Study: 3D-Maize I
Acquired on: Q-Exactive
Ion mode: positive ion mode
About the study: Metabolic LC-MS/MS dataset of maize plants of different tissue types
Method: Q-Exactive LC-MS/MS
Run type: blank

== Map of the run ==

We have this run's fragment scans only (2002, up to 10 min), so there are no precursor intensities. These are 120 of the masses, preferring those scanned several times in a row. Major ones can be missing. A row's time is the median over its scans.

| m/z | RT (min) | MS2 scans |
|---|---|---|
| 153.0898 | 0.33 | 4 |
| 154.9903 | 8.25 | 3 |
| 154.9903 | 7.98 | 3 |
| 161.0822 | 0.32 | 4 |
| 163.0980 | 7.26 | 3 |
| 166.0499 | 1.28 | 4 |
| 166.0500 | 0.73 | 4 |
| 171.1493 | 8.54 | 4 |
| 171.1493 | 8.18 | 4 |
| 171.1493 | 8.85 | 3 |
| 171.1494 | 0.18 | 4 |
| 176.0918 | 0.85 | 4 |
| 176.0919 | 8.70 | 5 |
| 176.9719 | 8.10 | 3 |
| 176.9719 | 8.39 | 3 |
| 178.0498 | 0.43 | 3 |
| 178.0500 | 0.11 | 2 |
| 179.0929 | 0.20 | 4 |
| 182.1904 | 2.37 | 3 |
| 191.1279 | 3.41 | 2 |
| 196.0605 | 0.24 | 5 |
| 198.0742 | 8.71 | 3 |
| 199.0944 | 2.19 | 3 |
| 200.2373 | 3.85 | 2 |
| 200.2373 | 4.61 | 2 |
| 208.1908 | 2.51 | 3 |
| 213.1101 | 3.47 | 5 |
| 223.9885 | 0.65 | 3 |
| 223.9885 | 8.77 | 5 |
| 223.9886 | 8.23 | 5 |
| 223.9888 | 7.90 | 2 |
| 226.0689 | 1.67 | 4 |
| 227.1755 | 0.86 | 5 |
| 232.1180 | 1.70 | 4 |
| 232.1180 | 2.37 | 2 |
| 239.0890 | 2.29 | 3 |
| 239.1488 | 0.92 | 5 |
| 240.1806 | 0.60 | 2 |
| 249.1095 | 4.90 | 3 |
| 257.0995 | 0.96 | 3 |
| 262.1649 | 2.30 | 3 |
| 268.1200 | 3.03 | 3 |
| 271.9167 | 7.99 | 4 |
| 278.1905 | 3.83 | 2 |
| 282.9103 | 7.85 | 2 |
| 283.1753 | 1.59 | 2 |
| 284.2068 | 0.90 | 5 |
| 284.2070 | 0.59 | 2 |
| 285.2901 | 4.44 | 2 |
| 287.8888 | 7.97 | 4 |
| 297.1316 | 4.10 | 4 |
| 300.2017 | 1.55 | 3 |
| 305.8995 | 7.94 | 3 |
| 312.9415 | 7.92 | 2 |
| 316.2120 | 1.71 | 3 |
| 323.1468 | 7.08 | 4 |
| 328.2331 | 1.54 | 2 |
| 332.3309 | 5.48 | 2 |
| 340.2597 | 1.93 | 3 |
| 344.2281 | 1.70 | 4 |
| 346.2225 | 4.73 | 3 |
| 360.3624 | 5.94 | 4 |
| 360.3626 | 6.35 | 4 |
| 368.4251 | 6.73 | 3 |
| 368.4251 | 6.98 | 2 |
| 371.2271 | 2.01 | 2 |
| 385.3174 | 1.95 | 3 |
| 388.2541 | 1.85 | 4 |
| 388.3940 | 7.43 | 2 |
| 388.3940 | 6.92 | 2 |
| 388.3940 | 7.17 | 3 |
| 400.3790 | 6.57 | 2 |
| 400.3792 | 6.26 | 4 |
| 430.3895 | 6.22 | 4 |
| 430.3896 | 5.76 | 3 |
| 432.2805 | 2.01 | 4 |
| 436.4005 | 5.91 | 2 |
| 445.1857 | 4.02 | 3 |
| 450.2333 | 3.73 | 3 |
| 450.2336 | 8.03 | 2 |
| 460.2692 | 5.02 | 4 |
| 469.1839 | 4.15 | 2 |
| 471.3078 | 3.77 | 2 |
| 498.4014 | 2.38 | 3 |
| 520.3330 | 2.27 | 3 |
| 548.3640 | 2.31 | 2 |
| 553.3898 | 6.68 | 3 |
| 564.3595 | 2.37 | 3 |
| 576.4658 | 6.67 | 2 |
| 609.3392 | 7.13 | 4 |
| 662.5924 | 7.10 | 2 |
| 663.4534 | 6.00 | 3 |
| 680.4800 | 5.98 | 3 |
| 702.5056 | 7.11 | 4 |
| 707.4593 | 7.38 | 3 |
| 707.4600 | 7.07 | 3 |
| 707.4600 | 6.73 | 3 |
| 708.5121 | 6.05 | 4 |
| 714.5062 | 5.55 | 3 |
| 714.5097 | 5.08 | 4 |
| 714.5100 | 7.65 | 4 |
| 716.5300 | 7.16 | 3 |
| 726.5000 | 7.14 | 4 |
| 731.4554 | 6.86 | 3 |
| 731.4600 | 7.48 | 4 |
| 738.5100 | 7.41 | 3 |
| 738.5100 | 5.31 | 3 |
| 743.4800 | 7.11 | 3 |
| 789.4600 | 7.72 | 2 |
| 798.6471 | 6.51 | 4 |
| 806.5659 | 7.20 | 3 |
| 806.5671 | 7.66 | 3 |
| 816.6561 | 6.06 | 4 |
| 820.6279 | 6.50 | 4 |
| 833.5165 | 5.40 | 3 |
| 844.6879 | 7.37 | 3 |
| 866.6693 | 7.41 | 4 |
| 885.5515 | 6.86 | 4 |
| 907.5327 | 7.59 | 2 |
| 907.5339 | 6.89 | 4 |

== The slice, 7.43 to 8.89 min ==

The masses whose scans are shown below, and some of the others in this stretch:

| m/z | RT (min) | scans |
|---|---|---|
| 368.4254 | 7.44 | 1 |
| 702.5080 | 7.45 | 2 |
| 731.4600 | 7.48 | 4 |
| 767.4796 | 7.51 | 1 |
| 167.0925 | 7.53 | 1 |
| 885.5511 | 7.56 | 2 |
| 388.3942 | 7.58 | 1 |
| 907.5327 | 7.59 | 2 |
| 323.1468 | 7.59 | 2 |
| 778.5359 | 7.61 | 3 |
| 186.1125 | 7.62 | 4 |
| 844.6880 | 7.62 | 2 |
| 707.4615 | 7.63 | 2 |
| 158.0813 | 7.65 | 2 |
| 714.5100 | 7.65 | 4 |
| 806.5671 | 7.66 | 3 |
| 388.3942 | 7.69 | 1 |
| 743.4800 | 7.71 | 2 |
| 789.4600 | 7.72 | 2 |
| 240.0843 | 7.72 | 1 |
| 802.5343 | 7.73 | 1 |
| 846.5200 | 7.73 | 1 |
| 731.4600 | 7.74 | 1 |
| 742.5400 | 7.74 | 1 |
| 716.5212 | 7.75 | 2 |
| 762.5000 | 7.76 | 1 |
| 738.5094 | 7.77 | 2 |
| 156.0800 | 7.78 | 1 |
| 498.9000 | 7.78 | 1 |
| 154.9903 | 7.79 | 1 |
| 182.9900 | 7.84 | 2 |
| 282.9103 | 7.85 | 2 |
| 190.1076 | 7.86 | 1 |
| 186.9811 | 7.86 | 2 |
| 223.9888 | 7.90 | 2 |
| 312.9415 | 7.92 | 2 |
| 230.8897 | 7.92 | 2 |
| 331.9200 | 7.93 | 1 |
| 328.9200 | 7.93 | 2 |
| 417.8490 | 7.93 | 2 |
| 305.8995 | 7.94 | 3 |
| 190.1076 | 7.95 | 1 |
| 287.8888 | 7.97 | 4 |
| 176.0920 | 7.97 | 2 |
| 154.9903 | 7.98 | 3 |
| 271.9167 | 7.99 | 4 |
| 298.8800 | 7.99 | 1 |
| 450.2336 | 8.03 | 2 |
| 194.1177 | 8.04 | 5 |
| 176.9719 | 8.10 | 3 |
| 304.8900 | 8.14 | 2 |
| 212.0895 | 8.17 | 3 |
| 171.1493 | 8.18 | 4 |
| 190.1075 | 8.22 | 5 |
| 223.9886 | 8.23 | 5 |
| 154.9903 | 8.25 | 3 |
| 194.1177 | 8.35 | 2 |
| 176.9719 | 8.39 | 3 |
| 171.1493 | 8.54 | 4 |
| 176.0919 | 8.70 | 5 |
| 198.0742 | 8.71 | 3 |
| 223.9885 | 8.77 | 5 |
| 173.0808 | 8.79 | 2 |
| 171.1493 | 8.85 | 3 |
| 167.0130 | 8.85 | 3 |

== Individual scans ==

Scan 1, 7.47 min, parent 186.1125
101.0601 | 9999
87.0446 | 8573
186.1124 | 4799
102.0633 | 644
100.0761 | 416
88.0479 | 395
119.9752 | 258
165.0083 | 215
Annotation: The ion is C9H16NO3+. Confidence 0.99.
Annotated peaks:
  87.0446: C4H7O2+
  100.0761: C5H10NO+
  101.0601: C5H9O2+
  186.1124: C9H16NO3+ precursor

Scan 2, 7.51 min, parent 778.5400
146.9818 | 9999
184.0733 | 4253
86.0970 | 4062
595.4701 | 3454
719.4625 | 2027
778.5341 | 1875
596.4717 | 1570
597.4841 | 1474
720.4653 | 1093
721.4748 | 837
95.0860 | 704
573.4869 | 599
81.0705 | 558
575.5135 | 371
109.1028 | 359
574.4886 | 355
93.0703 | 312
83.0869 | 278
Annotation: Likely formula C42H78NO8P ([M+Na]+, ion C42H78NNaO8P+). Confidence 0.95. Likely class: Glycerophospholipids.
Annotated peaks:
  81.0705: C6H9+
  86.0970: C5H12N+
  95.0860: C7H11+
  146.9818: C2H5NaO4P+
  573.4869: C35H66NaO4+
  719.4625: C39H69NaO8P+
  778.5341: C42H78NNaO8P+ precursor

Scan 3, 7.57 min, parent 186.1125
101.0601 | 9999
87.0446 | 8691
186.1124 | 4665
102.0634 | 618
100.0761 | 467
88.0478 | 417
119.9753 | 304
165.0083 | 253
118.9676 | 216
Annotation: The ion is C9H16NO3+. Confidence 0.99.
Annotated peaks:
  87.0446: C4H7O2+
  100.0761: C5H10NO+
  101.0601: C5H9O2+
  186.1124: C9H16NO3+ precursor

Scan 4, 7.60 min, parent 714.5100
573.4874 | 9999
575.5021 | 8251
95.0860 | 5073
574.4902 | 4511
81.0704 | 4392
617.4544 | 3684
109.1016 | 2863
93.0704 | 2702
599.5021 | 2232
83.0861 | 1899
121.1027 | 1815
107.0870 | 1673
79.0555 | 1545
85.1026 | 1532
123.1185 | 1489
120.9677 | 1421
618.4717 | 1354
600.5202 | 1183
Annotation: [M+H]+ of PE 34:3, C39H72NO8P (rule-based lipid annotation).
Annotated peaks:
  79.0555: C6H7+
  81.0704: C6H9+
  83.0861: C6H11+
  93.0704: C7H9+
  95.0860: C7H11+
  107.0870: C8H11+
  109.1016: C8H13+
  121.1027: C9H13+
  617.4544: C34H66O7P+

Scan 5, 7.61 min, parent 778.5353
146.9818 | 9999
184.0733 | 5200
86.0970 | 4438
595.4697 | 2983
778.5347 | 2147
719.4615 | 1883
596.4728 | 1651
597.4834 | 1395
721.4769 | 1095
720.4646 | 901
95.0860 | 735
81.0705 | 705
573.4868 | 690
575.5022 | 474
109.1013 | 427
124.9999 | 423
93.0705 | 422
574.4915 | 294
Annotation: The ion is C42H78NNaO8P+. Confidence 0.97. Likely class: Glycerophospholipids.
Annotated peaks:
  81.0705: C6H9+
  86.0970: C5H12N+
  93.0705: C7H9+
  95.0860: C7H11+
  109.1013: C8H13+
  146.9818: C2H5NaO4P+
  573.4868: C35H66NaO4+
  575.5022: C35H68NaO4+
  778.5347: C42H78NNaO8P+ precursor

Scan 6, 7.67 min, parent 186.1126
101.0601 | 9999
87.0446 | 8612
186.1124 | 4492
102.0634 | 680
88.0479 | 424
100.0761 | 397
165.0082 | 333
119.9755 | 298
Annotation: The ion is C9H16NO3+. Confidence 0.99.
Annotated peaks:
  87.0446: C4H7O2+
  101.0601: C5H9O2+
  186.1124: C9H16NO3+ precursor

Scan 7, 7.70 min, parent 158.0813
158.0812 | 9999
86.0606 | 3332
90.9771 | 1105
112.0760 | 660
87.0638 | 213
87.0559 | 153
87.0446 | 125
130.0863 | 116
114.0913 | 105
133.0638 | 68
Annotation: The ion is C7H12NO3+. Confidence 1.00.
Annotated peaks:
  86.0606: C4H8NO+
  112.0760: C6H10NO+
  158.0812: C7H12NO3+ precursor

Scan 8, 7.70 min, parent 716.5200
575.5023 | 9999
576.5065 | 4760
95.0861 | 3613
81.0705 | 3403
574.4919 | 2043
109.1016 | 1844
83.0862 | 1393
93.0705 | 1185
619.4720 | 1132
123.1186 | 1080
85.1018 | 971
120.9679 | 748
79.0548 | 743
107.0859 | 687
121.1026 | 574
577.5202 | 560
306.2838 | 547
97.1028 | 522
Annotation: Level 3: PE 34:2 | C39H74NO8P | [M+H]+.
Annotated peaks:
  79.0548: C6H7+
  81.0705: C6H9+
  83.0862: C6H11+
  85.1018: C6H13+
  93.0705: C7H9+
  95.0861: C7H11+
  107.0859: C8H11+
  109.1016: C8H13+
  121.1026: C9H13+
  577.5202: C37H69O4+
  619.4720: C34H68O7P+

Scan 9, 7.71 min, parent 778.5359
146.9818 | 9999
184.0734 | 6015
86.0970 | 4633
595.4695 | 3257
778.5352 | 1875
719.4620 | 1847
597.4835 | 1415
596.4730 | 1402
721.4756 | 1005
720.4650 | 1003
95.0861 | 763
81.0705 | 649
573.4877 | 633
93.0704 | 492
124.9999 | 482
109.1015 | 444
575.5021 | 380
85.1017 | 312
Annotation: The ion is C42H78NNaO8P+. Confidence 0.97. Likely class: Glycerophospholipids.
Annotated peaks:
  81.0705: C6H9+
  86.0970: C5H12N+
  93.0704: C7H9+
  95.0861: C7H11+
  109.1015: C8H13+
  146.9818: C2H5NaO4P+
  573.4877: C35H66NaO4+
  778.5352: C42H78NNaO8P+ precursor

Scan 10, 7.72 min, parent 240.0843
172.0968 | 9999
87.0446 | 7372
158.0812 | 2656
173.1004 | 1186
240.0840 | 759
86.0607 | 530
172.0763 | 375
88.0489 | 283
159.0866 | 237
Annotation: Likely formula C9H15NO5 ([M+Na]+, ion C9H15NNaO5+). Confidence 0.92. Likely class: Carboxylic acids and derivatives. This ion alone may not settle the call.
Annotated peaks:
  86.0607: C4H8NO+
  87.0446: C4H7O2+
  158.0812: C7H12NO3+
  172.0968: C8H14NO3+
  240.0840: C9H15NNaO5+ precursor

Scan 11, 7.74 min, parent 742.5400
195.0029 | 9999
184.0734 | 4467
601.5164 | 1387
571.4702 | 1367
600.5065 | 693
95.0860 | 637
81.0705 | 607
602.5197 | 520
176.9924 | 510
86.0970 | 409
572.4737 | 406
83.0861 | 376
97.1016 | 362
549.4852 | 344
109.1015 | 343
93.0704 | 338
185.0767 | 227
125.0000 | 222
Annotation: Best ion formula, uncertain: C41H77NO8P+. Some main peaks are unassigned, so the spectrum may be mixed.

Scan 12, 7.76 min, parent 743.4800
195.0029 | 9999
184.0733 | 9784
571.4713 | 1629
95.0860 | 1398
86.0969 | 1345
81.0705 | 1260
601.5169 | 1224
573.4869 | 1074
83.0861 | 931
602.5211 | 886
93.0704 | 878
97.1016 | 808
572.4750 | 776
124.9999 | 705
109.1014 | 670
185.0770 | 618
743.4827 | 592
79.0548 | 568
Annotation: Fragments with one fitting formula: 109.1014 C8H13+, 97.1016 C7H13+, 95.0860 C7H11+, 93.0704 C7H9+, 86.0969 C5H12N+, 83.0861 C6H11+, 81.0705 C6H9+, 79.0548 C6H7+.

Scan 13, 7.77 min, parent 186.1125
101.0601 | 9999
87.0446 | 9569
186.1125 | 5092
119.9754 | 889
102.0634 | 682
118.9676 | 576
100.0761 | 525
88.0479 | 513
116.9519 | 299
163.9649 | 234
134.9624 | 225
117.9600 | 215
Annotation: The ion is C9H16NO3+. Confidence 0.99.
Annotated peaks:
  87.0446: C4H7O2+
  100.0761: C5H10NO+
  101.0601: C5H9O2+
  186.1125: C9H16NO3+ precursor

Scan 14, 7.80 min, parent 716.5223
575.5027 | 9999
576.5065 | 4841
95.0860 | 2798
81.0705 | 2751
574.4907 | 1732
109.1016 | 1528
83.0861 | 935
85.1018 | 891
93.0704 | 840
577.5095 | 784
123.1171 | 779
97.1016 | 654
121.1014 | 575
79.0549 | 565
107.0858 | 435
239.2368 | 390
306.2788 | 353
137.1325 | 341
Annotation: PE 34:2, C39H74NO8P, [M+H]+; phosphatidylethanolamine by its class-specific fragments.
Annotated peaks:
  79.0549: C6H7+
  81.0705: C6H9+
  83.0861: C6H11+
  85.1018: C6H13+
  93.0704: C7H9+
  95.0860: C7H11+
  97.1016: C7H13+
  107.0858: C8H11+
  109.1016: C8H13+
  121.1014: C9H13+
  123.1171: C9H15+

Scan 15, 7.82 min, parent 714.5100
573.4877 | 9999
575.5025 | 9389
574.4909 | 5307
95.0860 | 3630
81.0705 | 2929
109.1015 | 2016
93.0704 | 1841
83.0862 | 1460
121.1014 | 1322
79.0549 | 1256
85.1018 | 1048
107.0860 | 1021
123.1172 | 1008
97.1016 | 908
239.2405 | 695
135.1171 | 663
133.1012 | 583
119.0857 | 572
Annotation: PE 34:3, C39H72NO8P, [M+H]+; phosphatidylethanolamine by its class-specific fragments. Only the total of carbons and double bonds is known.
Annotated peaks:
  79.0549: C6H7+
  81.0705: C6H9+
  83.0862: C6H11+
  85.1018: C6H13+
  93.0704: C7H9+
  95.0860: C7H11+
  97.1016: C7H13+
  107.0860: C8H11+
  109.1015: C8H13+
  119.0857: C9H11+
  121.1014: C9H13+
  123.1172: C9H15+
  133.1012: C10H13+
  135.1171: C10H15+

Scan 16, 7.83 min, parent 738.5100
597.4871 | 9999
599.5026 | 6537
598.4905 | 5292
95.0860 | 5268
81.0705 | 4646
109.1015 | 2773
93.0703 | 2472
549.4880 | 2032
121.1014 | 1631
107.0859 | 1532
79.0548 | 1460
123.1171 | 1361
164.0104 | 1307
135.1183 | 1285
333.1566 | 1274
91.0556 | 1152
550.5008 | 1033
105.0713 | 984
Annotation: Level 3: PE 36:5 | C41H72NO8P | [M+H]+.
Annotated peaks:
  79.0548: C6H7+
  81.0705: C6H9+
  91.0556: C7H7+
  93.0703: C7H9+
  95.0860: C7H11+
  105.0713: C8H9+
  107.0859: C8H11+
  109.1015: C8H13+
  121.1014: C9H13+
  123.1171: C9H15+
  135.1183: C10H15+
  549.4880: C35H65O4+

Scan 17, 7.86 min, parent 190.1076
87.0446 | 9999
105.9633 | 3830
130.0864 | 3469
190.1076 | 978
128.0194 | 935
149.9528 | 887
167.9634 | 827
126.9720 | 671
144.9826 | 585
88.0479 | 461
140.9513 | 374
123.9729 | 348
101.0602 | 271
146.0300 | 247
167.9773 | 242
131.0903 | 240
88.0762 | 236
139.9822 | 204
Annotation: The ion is C8H16NO4+. Confidence 0.99. Likely class: Carboxylic acids and derivatives.
Annotated peaks:
  87.0446: C4H7O2+
  130.0864: C6H12NO2+
  190.1076: C8H16NO4+ precursor

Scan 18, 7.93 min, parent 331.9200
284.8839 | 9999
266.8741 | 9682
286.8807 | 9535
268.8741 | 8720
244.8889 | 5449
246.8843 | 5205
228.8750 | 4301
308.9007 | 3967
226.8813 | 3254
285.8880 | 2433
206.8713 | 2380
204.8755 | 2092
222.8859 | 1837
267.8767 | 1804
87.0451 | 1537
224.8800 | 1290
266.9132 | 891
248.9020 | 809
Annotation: Reads as inorganic or metal-containing ion. Confidence 0.80.

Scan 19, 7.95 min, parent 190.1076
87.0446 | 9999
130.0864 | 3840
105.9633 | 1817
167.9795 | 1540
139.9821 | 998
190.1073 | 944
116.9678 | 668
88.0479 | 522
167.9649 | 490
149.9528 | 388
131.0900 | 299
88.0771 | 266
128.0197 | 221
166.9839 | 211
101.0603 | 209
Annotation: The ion is C8H16NO4+. Confidence 1.00. Likely class: Carboxylic acids and derivatives.
Annotated peaks:
  87.0446: C4H7O2+
  130.0864: C6H12NO2+
  190.1073: C8H16NO4+ precursor

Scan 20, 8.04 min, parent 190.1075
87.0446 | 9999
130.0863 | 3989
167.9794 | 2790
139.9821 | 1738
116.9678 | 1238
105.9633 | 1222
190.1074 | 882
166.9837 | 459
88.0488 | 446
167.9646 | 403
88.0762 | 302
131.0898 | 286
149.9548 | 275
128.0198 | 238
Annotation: The ion is C8H16NO4+. Confidence 1.00. Likely class: Carboxylic acids and derivatives.
Annotated peaks:
  87.0446: C4H7O2+
  130.0863: C6H12NO2+
  190.1074: C8H16NO4+ precursor

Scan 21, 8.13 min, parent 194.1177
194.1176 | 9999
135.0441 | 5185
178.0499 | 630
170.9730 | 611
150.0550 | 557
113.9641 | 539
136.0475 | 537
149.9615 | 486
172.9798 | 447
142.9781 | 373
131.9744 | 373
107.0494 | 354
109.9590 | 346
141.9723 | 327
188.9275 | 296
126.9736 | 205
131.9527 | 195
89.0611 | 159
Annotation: The ion is C11H16NO2+. Confidence 0.98.
Annotated peaks:
  107.0494: C7H7O+
  135.0441: C8H7O2+
  150.0550: C8H8NO2+
  194.1176: C11H16NO2+ precursor

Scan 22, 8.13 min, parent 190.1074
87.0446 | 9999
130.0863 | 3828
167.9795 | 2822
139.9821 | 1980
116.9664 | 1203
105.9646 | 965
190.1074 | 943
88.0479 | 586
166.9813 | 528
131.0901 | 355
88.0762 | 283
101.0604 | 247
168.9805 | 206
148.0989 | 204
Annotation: The ion is C8H16NO4+. Confidence 1.00. Likely class: Carboxylic acids and derivatives.
Annotated peaks:
  87.0446: C4H7O2+
  130.0863: C6H12NO2+
  190.1074: C8H16NO4+ precursor

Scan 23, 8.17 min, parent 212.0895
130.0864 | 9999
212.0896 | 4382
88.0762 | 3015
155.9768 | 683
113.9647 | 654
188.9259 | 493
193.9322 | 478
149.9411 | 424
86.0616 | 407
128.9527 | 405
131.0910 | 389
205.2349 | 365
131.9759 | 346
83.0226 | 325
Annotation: Likely formula C8H15NO4 ([M+Na]+, ion C8H15NNaO4+). Confidence 0.92. Likely class: Carboxylic acids and derivatives.
Possible structures for C8H15NO4 [M+Na]+ (probability):
  CC(=O)OCCN(CCO)C(C)=O (in silico) (20%)
  2-(2-acetyloxyethylamino)ethyl acetate, CC(=O)OCCNCCOC(C)=O (4%)
  other (76%)
Annotated peaks:
  88.0762: C4H10NO+
  130.0864: C6H12NO2+
  212.0896: C8H15NNaO4+ precursor

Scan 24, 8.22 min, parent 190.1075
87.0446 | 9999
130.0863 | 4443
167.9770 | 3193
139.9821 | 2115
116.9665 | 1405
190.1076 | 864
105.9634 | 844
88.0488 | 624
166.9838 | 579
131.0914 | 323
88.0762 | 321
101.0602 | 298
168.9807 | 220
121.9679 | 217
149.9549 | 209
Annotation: The ion is C8H16NO4+. Confidence 1.00. Likely class: Carboxylic acids and derivatives.
Annotated peaks:
  87.0446: C4H7O2+
  130.0863: C6H12NO2+
  190.1076: C8H16NO4+ precursor

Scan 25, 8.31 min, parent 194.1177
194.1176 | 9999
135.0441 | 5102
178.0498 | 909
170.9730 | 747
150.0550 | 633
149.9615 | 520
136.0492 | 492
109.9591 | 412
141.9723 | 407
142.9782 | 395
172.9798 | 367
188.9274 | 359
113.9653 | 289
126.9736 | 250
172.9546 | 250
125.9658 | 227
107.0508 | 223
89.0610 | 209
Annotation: The ion is C11H16NO2+. Confidence 0.98.
Annotated peaks:
  135.0441: C8H7O2+
  150.0550: C8H8NO2+
  194.1176: C11H16NO2+ precursor

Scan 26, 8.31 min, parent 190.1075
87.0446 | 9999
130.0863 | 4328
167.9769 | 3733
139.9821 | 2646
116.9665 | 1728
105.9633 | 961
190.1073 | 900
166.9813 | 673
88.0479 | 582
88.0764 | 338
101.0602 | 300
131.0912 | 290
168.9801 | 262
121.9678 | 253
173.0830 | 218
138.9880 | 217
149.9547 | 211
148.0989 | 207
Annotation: The ion is C8H16NO4+. Confidence 1.00. Likely class: Carboxylic acids and derivatives.
Annotated peaks:
  87.0446: C4H7O2+
  130.0863: C6H12NO2+
  190.1073: C8H16NO4+ precursor

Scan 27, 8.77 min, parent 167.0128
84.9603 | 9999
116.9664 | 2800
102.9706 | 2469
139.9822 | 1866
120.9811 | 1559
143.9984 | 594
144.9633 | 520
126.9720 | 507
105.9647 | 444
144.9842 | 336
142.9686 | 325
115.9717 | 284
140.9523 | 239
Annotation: Reads as inorganic or metal-containing ion. Confidence 0.80.

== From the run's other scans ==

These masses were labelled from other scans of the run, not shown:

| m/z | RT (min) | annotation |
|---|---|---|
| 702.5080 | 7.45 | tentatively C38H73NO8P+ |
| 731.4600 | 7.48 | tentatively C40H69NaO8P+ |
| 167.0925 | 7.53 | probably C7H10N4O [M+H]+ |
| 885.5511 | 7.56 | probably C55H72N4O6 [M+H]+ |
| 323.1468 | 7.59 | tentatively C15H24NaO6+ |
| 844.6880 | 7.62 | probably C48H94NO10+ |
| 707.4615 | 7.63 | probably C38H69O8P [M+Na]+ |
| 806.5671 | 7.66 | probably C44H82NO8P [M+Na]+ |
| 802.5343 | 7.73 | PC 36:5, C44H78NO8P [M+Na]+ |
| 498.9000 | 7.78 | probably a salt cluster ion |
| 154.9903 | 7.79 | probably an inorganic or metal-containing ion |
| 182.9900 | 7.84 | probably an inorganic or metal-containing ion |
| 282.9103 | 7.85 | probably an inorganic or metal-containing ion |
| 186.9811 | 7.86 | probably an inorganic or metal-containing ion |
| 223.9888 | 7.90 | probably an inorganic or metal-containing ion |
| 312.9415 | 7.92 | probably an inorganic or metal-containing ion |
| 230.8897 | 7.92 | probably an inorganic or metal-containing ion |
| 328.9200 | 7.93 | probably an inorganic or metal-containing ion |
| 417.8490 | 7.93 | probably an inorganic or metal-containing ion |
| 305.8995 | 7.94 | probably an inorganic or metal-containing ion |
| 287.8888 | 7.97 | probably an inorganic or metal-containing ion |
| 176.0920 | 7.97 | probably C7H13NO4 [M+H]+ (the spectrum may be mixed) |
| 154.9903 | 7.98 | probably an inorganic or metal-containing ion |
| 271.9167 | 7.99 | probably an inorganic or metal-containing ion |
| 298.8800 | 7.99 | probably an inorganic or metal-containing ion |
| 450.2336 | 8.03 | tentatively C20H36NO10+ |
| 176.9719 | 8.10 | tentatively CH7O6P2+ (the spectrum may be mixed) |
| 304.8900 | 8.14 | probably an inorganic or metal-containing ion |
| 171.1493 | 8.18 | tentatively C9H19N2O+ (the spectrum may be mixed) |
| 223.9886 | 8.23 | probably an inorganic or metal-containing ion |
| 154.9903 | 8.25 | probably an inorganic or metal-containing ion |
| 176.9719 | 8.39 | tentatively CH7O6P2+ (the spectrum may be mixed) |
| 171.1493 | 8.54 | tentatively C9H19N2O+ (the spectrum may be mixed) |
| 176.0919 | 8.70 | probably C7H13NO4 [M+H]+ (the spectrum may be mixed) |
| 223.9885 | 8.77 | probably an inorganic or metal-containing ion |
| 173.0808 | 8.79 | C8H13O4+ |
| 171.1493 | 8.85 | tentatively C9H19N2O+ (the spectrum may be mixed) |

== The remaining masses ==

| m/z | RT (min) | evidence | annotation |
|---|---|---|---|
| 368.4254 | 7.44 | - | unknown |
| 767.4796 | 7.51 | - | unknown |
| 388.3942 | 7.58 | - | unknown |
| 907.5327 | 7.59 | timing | probably [M+Na]+ of the molecule that gives 885.5511 (C55H72N4O6) |
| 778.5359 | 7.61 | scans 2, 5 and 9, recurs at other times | probably C42H78NO8P [M+Na]+ (perhaps background, or a peak's tail) |
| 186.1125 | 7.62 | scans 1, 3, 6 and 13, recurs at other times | C9H16NO3+ (perhaps background, or a peak's tail) |
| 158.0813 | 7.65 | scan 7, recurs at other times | C7H12NO3+ (perhaps background, or a peak's tail) |
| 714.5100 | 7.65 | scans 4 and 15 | PE 34:3, C39H72NO8P [M+H]+ |
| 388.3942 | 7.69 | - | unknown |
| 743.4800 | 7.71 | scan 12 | unknown |
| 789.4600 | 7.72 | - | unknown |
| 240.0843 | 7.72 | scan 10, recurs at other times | probably C9H15NO5 [M+Na]+ (perhaps background, or a peak's tail) |
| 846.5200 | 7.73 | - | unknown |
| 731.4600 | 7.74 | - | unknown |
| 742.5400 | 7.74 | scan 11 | tentatively C41H77NO8P+ (the spectrum may be mixed) |
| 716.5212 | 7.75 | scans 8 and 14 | PE 34:2, C39H74NO8P [M+H]+ |
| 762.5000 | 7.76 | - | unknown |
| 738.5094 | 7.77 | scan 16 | PE 36:5, C41H72NO8P [M+H]+ |
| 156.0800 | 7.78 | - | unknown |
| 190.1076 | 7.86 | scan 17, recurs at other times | C8H16NO4+ (perhaps background, or a peak's tail) |
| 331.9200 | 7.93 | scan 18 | probably an inorganic or metal-containing ion |
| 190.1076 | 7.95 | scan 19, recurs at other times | C8H16NO4+ (perhaps background, or a peak's tail) |
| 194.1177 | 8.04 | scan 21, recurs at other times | C11H16NO2+ (perhaps background, or a peak's tail) |
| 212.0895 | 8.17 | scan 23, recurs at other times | probably C8H15NO4 [M+Na]+ (perhaps background, or a peak's tail) |
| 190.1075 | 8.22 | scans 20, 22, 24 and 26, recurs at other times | C8H16NO4+ (perhaps background, or a peak's tail) |
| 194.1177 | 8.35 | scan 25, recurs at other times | C11H16NO2+ (perhaps background, or a peak's tail) |
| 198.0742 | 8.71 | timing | probably [M+Na]+ of the molecule that gives 176.0919 (C7H13NO4) |
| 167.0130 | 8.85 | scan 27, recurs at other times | probably an inorganic or metal-containing ion (perhaps background, or a peak's tail) |

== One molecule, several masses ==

- At 7.56 min, 2 masses probably come from one molecule, C55H72N4O6: 885.5511 [M+H]+ and 907.5327 [M+Na]+.
- At 8.70 min, 2 masses probably come from one molecule, C7H13NO4: 176.0919 [M+H]+ and 198.0742 [M+Na]+.